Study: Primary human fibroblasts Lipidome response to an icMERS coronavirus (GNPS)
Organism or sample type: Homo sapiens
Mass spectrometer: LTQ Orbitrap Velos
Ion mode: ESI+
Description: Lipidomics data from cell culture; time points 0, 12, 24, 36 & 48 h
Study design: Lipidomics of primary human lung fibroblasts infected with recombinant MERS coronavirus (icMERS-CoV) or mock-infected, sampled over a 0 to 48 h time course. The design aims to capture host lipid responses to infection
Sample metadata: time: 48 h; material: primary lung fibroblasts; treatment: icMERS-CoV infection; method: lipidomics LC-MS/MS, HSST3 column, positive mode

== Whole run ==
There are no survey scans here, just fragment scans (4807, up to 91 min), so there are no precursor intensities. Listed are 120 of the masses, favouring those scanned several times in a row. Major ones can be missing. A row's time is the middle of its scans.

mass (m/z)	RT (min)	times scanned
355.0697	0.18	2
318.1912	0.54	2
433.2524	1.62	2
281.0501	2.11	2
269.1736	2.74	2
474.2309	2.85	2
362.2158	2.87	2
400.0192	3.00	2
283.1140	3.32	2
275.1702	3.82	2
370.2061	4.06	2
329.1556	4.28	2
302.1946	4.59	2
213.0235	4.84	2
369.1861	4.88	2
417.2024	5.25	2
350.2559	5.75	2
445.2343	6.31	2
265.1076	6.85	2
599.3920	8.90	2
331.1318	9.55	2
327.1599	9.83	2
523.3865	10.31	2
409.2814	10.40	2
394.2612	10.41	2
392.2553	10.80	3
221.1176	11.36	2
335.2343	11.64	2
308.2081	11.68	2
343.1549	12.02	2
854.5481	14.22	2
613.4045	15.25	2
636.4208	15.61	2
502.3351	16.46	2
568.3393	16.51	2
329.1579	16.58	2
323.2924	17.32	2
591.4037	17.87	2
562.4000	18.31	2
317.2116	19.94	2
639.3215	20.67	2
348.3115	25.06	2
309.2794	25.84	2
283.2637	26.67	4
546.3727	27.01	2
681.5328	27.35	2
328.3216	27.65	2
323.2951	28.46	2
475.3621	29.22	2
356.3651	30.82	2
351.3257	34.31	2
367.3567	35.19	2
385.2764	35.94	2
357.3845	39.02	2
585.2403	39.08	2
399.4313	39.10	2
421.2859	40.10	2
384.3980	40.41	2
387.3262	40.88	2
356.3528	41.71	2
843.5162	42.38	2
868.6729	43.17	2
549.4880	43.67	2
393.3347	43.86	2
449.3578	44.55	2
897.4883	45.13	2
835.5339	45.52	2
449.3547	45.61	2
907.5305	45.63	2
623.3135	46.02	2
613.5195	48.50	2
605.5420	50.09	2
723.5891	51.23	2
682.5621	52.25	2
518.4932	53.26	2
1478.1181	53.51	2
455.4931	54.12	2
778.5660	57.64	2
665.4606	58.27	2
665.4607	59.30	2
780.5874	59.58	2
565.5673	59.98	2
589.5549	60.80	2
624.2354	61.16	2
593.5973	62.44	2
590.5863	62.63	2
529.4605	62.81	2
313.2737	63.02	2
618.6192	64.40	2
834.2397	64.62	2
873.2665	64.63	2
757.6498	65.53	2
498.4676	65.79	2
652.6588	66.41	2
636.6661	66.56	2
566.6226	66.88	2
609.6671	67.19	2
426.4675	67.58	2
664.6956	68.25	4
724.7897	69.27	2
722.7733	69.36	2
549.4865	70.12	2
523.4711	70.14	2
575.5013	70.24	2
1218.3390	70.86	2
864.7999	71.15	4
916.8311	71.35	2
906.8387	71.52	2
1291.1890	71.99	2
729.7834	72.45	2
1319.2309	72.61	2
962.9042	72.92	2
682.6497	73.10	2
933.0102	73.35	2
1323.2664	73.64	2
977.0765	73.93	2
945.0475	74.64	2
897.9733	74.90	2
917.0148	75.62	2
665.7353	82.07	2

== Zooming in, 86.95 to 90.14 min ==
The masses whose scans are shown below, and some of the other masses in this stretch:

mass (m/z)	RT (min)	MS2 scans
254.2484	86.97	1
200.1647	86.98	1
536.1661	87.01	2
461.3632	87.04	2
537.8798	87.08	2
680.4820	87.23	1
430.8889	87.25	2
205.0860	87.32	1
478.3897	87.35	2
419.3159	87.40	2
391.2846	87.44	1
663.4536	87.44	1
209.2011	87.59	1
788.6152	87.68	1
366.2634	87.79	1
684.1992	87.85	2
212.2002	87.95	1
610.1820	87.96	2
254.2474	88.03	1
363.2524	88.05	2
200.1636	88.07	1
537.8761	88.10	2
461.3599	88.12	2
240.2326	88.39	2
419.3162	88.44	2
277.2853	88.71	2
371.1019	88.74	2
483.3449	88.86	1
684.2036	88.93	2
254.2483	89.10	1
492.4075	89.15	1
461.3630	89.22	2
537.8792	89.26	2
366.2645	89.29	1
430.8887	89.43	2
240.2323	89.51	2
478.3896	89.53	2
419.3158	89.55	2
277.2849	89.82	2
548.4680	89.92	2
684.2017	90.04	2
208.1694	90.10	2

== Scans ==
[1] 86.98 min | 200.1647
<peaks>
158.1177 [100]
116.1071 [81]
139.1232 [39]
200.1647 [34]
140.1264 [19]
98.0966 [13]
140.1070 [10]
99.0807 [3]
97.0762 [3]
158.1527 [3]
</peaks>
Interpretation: C11H22NO2+; most likely C11H21NO2 as [M+H]+. No structure assigned.
Peak assignments:
- m/z 200.1647 precursor
- m/z 158.1177 C8H16NO2+ (C3H6 lost)
- m/z 140.1070 C8H14NO+ (C3H8O lost)
- m/z 116.1071 C6H14NO+ (C5H8O lost)
- m/z 98.0966 C6H12N+

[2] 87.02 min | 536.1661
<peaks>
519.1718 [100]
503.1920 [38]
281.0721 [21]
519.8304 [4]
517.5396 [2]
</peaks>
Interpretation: Likely siloxane background ion. A better scan would help confirm this.

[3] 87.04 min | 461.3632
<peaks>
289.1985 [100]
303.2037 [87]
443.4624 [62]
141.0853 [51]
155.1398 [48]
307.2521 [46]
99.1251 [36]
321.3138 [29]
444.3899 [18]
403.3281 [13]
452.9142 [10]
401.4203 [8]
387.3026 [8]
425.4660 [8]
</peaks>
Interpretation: Ion formula probably C29H49O4+. A better scan would help confirm this. Much of the strong signal is not assigned to this ion.

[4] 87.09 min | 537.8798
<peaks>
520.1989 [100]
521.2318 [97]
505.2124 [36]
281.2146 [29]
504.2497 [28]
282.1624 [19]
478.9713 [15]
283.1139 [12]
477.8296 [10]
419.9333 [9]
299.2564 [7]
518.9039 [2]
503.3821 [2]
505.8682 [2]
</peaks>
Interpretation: Likely inorganic or metal-containing ion. A better scan would help confirm this.

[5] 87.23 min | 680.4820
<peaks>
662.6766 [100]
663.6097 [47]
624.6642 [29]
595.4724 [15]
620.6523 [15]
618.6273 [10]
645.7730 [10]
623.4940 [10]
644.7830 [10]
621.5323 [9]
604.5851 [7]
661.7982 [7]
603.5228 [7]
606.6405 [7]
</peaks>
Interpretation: Ion formula probably C42H67NO4P+. This ion alone may not settle the call. Much of the strong signal is not assigned to this ion.

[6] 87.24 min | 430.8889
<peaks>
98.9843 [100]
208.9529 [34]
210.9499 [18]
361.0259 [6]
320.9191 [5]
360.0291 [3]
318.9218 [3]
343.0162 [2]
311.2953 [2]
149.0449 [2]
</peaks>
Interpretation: Likely inorganic or metal-containing ion.

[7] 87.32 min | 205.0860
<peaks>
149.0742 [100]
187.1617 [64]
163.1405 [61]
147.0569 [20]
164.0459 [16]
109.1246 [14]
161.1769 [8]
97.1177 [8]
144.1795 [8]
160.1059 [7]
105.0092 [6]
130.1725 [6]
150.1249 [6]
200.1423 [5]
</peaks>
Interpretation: Ion formula probably C12H13O3+. A better scan would help confirm this. Much of the strong signal is not assigned to this ion.

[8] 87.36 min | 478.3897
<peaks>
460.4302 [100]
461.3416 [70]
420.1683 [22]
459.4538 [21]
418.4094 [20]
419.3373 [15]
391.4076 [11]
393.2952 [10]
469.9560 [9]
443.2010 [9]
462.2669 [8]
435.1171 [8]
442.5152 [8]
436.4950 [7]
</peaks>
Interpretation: Ion formula probably C29H52NO4+. A better scan would help confirm this. Much of the strong signal is not assigned to this ion.

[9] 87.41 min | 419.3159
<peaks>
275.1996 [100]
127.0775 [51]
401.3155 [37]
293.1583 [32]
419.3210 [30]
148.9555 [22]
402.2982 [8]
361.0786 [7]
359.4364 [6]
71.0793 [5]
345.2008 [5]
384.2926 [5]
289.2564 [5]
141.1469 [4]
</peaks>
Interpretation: Ion formula probably C26H43O4+. Much of the strong signal is not assigned to this ion.

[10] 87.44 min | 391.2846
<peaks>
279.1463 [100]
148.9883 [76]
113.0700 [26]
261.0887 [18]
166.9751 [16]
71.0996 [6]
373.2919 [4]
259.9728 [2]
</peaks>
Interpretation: Ion formula probably C24H39O4+. A better scan would help confirm this. Much of the strong signal is not assigned to this ion.

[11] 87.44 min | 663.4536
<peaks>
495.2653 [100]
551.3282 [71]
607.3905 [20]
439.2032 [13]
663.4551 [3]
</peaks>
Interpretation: Likely Tris(2,4-di-tert-butylphenyl)phosphate, CC(C)(C)c1ccc(OP(=O)(Oc2ccc(C(C)(C)C)cc2C(C)(C)C)Oc2ccc(C(C)(C)C)cc2C(C)(C)C)c(C(C)(C)C)c1 or a close isomer (C42H63O4P, [M+H]+). Likely class: Organic phosphoric acids and derivatives.
Peak assignments:
- m/z 663.4551 precursor
- m/z 607.3905 C38H56O4P+ (C4H8 lost)
- m/z 551.3282 C34H48O4P+
- m/z 495.2653 C30H40O4P+
- m/z 439.2032 C26H32O4P+
Chance of each structure for C42H63O4P [M+H]+:
- 49% Tris(2,4-di-tert-butylphenyl)phosphate, CC(C)(C)c1ccc(OP(=O)(Oc2ccc(C(C)(C)C)cc2C(C)(C)C)Oc2ccc(C(C)(C)C)cc2C(C)(C)C)c(C(C)(C)C)c1
- 4% tris(3,5-ditert-butylphenyl) phosphate, CC(C)(C)c1cc(OP(=O)(Oc2cc(C(C)(C)C)cc(C(C)(C)C)c2)Oc2cc(C(C)(C)C)cc(C(C)(C)C)c2)cc(C(C)(C)C)c1
- 47% none of these

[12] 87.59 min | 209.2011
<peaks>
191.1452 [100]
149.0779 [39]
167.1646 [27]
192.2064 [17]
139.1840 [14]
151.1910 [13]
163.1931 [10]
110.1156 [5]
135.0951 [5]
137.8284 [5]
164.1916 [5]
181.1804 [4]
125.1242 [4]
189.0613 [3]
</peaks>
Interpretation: The ion is C13H25N2+. A better scan would help confirm this. Much of the strong signal is not assigned to this ion.

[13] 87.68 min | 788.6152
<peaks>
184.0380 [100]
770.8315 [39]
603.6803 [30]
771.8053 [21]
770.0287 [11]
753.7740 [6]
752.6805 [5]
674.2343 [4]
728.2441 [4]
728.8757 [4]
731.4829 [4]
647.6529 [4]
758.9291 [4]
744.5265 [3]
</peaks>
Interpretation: A weak lead: PC 36:1, C44H86NO8P, [M+H]+.
Peak assignments:
- m/z 603.6803 C43H87+

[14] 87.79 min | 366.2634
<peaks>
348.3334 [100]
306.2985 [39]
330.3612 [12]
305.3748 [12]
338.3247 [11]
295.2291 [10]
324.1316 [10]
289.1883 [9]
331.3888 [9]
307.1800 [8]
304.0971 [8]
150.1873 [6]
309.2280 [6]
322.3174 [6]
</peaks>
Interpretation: Ion formula probably C21H36NO4+. A better scan would help confirm this. Much of the strong signal is not assigned to this ion.

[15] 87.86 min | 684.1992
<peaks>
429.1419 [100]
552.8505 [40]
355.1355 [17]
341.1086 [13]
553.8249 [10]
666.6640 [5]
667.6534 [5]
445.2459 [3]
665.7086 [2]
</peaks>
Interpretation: Likely siloxane background ion. A better scan would help confirm this.

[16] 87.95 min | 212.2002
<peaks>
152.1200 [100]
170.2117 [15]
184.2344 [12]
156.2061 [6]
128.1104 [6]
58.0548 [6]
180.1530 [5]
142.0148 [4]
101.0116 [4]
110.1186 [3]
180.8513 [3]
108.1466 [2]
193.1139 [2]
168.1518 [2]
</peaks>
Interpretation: Ion formula probably C13H26NO+. A better scan would help confirm this.

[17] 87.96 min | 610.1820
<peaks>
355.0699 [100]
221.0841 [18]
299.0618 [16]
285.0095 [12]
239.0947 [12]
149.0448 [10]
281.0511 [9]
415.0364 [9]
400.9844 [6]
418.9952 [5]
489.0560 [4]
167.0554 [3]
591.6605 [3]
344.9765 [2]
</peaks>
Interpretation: Likely siloxane background ion. A better scan would help confirm this.

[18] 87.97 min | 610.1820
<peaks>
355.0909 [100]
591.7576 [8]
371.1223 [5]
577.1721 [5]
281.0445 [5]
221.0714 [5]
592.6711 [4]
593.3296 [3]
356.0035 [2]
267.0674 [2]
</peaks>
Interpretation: Likely siloxane background ion. A better scan would help confirm this.

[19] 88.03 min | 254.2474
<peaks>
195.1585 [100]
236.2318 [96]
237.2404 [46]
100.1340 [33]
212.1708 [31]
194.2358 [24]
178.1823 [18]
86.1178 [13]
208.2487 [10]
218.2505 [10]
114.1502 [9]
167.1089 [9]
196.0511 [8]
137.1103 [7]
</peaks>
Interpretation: Ion formula probably C16H32NO+. A better scan would help confirm this. Much of the strong signal is not assigned to this ion.

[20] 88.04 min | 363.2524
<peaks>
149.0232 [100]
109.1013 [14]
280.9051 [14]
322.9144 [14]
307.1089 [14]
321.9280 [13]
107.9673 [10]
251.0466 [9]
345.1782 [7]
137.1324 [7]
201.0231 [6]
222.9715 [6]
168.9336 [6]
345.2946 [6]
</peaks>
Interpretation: Small ions: 137.1324 C10H17+, 109.1013 C8H13+.

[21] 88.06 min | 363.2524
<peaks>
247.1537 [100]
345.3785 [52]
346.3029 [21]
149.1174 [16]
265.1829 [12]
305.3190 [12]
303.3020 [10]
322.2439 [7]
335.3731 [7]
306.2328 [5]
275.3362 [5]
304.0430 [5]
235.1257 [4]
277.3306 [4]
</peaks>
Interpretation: Ion formula probably C22H35O4+. A better scan would help confirm this. Much of the strong signal is not assigned to this ion.

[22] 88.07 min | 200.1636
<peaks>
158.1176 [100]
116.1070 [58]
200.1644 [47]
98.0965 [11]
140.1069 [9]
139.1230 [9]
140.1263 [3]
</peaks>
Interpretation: C11H22NO2+; most likely C11H21NO2 as [M+H]+. No structure assigned.
Peak assignments:
- m/z 200.1644 precursor
- m/z 158.1176 C8H16NO2+ (C3H6 lost)
- m/z 140.1069 C8H14NO+ (C3H8O lost)
- m/z 116.1070 C6H14NO+ (C5H8O lost)
- m/z 98.0965 C6H12N+

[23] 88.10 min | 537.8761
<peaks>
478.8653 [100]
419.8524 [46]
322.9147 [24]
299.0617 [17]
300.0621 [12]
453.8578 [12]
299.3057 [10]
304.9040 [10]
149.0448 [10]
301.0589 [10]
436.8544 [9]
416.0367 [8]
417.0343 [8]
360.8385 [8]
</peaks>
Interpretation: Likely inorganic or metal-containing ion.

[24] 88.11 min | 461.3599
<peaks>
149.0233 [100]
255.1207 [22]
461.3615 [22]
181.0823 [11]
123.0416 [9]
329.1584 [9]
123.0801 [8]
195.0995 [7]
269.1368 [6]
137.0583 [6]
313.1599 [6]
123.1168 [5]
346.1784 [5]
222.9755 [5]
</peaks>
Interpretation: C29H49O4+; most likely C29H48O4 as [M+H]+. No structure assigned.
Peak assignments:
- m/z 461.3615 precursor
- m/z 149.0233 C8H5O3+
- m/z 123.1168 C9H15+
- m/z 123.0801 C8H11O+
Chance of each structure for C29H48O4 [M+H]+:
- 20% 1-O-decyl 2-O-undecyl benzene-1,2-dicarboxylate, CCCCCCCCCCCOC(=O)c1ccccc1C(=O)OCCCCCCCCCC
- 7% 2-henicosoxycarbonylbenzoic acid, CCCCCCCCCCCCCCCCCCCCCOC(=O)c1ccccc1C(=O)O
- 73% none of these

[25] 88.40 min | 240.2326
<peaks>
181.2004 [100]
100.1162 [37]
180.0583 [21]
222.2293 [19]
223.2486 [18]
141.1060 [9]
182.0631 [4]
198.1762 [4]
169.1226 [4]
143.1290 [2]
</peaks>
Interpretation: Ion formula probably C15H30NO+. A better scan would help confirm this. Much of the strong signal is not assigned to this ion.

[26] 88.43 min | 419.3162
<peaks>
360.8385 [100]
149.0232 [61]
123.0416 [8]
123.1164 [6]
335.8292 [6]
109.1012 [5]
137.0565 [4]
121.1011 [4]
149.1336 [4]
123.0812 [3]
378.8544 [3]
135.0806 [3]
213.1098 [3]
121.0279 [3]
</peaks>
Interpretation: C26H43O4+; most likely C26H42O4 as [M+H]+. No structure assigned. Much of the strong signal is not assigned to this ion.

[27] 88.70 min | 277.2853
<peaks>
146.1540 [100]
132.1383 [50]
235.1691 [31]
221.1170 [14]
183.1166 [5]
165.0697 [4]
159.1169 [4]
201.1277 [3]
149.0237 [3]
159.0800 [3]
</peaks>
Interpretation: Small ions: 146.1540 C8H20NO+, 132.1383 C7H18NO+.

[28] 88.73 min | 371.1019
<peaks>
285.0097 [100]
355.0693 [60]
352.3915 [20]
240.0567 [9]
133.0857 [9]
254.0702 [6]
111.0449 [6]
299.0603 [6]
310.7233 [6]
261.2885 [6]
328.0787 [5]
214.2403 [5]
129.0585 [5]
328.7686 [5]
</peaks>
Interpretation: Likely siloxane background ion.

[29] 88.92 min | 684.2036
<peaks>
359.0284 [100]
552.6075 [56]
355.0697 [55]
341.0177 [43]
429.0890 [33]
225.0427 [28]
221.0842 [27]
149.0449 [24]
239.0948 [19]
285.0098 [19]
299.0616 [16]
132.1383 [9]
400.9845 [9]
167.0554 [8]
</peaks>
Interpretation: Likely siloxane background ion.

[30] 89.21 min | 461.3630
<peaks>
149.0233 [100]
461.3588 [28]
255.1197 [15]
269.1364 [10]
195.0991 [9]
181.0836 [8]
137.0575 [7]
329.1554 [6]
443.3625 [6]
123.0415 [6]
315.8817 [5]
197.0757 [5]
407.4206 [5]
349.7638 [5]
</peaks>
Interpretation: C29H49O4+; most likely C29H48O4 as [M+H]+. No structure assigned. Likely class: Benzene and substituted derivatives. A better scan would help confirm this.
Peak assignments:
- m/z 461.3588 precursor
- m/z 149.0233 C8H5O3+
Chance of each structure for C29H48O4 [M+H]+:
- 20% 1-O-decyl 2-O-undecyl benzene-1,2-dicarboxylate, CCCCCCCCCCCOC(=O)c1ccccc1C(=O)OCCCCCCCCCC
- 3% CCCCCCCCCCCCCCOC(=O)c1ccccc1C(=O)OC(C(C)C)C(C)C
- 3% 2-O-heptan-2-yl 1-O-tetradecyl benzene-1,2-dicarboxylate, CCCCCCCCCCCCCCOC(=O)c1ccccc1C(=O)OC(C)CCCCC
- 74% none of these

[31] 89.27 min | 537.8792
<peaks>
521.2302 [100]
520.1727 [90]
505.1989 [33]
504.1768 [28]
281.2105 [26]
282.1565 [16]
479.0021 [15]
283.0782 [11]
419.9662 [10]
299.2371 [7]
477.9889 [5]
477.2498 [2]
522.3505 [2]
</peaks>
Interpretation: Likely inorganic or metal-containing ion. A better scan would help confirm this.

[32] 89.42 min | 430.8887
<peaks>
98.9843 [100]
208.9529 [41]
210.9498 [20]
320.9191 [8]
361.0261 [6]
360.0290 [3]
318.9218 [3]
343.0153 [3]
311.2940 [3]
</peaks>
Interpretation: Likely inorganic or metal-containing ion.

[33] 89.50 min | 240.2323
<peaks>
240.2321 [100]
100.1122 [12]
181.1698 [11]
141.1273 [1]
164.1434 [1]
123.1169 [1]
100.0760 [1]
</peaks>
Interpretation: Ion formula probably C15H30NO+.
Peak assignments:
- m/z 240.2321 precursor
- m/z 141.1273 C9H17O+ (C6H13N lost)
- m/z 123.1169 C9H15+
- m/z 100.1122 C6H14N+
- m/z 100.0760 C5H10NO+

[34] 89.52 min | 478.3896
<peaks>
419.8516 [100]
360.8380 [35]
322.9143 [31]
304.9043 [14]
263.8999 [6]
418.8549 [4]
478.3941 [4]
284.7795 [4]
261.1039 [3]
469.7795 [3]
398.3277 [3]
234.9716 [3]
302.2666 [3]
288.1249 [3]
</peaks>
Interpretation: Ion formula probably C29H52NO4+. A better scan would help confirm this. Much of the strong signal is not assigned to this ion.

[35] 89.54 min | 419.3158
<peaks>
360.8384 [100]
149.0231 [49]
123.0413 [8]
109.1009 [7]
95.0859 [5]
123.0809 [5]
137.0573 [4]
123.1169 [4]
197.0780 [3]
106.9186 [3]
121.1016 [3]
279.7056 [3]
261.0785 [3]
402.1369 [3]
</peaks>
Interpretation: C26H43O4+; most likely C26H42O4 as [M+H]+. No structure assigned. Much of the strong signal is not assigned to this ion.

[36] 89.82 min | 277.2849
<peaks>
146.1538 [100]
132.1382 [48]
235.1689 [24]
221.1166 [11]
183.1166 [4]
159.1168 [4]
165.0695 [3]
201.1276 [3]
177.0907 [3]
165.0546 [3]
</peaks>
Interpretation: Small ions: 146.1538 C8H20NO+, 132.1382 C7H18NO+.

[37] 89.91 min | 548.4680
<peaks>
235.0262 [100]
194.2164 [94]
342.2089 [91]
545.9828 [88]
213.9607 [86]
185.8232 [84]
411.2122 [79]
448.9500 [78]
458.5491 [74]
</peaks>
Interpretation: Ion formula probably C34H62NO4+. A better scan would help confirm this.

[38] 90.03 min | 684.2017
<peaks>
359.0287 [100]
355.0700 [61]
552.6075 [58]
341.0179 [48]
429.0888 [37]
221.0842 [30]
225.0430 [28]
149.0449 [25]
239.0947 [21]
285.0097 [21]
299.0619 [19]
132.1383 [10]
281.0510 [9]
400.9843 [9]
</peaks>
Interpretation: Likely siloxane background ion.

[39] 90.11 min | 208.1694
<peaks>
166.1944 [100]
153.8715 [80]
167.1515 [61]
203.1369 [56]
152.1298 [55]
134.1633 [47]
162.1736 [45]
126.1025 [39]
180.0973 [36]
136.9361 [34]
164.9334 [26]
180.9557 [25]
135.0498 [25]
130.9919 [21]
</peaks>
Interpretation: The ion is C13H22NO+. A better scan would help confirm this.

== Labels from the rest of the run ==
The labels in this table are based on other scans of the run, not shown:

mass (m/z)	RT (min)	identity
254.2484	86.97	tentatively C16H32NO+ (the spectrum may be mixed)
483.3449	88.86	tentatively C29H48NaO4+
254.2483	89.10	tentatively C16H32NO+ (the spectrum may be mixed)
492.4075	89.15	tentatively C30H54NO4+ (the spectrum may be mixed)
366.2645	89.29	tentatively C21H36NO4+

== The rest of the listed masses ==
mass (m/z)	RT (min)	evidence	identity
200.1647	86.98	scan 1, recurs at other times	probably C11H21NO2 [M+H]+ (perhaps background, or a peak's tail)
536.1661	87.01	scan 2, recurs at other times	probably a siloxane background ion (perhaps background, or a peak's tail)
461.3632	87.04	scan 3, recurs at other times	tentatively C29H49O4+ (the spectrum may be mixed) (perhaps background, or a peak's tail)
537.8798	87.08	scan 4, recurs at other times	probably an inorganic or metal-containing ion (perhaps background, or a peak's tail)
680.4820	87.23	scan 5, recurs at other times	tentatively C42H67NO4P+ (the spectrum may be mixed) (perhaps background, or a peak's tail)
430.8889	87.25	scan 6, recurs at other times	probably an inorganic or metal-containing ion (perhaps background, or a peak's tail)
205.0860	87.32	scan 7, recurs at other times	tentatively C12H13O3+ (the spectrum may be mixed) (perhaps background, or a peak's tail)
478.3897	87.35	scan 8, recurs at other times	tentatively C29H52NO4+ (the spectrum may be mixed) (perhaps background, or a peak's tail)
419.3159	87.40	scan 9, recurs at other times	tentatively C26H43O4+ (the spectrum may be mixed) (perhaps background, or a peak's tail)
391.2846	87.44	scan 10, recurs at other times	tentatively C24H39O4+ (the spectrum may be mixed) (perhaps background, or a peak's tail)
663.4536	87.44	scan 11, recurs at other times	likely Tris(2,4-di-tert-butylphenyl)phosphate or an isomer, C42H63O4P [M+H]+, usually a lab contaminant (perhaps background, or a peak's tail)
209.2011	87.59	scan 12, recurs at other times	probably C13H25N2+ (the spectrum may be mixed) (perhaps background, or a peak's tail)
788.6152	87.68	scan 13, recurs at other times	tentatively PC 36:1, C44H86NO8P [M+H]+ (perhaps background, or a peak's tail)
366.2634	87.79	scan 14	tentatively C21H36NO4+ (the spectrum may be mixed)
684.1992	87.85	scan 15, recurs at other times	probably a siloxane background ion (perhaps background, or a peak's tail)
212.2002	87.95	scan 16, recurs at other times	tentatively C13H26NO+ (perhaps background, or a peak's tail)
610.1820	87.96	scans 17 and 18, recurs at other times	probably a siloxane background ion (perhaps background, or a peak's tail)
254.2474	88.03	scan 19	tentatively C16H32NO+ (the spectrum may be mixed)
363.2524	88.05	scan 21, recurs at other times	tentatively C22H35O4+ (the spectrum may be mixed) (perhaps background, or a peak's tail)
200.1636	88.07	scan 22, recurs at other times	probably C11H21NO2 [M+H]+ (perhaps background, or a peak's tail)
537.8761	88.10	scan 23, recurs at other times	probably an inorganic or metal-containing ion (perhaps background, or a peak's tail)
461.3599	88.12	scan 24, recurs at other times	probably C29H48O4 [M+H]+ (perhaps background, or a peak's tail)
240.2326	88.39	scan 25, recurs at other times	tentatively C15H30NO+ (the spectrum may be mixed) (perhaps background, or a peak's tail)
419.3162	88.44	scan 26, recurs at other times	probably C26H42O4 [M+H]+ (the spectrum may be mixed) (perhaps background, or a peak's tail)
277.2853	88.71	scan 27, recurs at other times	unknown (perhaps background, or a peak's tail)
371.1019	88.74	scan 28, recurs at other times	probably a siloxane background ion (perhaps background, or a peak's tail)
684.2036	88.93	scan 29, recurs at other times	probably a siloxane background ion (perhaps background, or a peak's tail)
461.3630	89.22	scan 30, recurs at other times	probably C29H48O4 [M+H]+ (perhaps background, or a peak's tail)
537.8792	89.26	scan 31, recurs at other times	probably an inorganic or metal-containing ion (perhaps background, or a peak's tail)
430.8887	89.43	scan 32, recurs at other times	probably an inorganic or metal-containing ion (perhaps background, or a peak's tail)
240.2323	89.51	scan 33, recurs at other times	tentatively C15H30NO+ (perhaps background, or a peak's tail)
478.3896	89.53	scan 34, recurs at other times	tentatively C29H52NO4+ (the spectrum may be mixed) (perhaps background, or a peak's tail)
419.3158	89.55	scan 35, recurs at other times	probably C26H42O4 [M+H]+ (the spectrum may be mixed) (perhaps background, or a peak's tail)
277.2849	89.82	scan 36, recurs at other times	unknown (perhaps background, or a peak's tail)
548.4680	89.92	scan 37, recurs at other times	tentatively C34H62NO4+ (perhaps background, or a peak's tail)
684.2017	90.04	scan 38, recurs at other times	probably a siloxane background ion (perhaps background, or a peak's tail)
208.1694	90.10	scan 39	probably C13H22NO+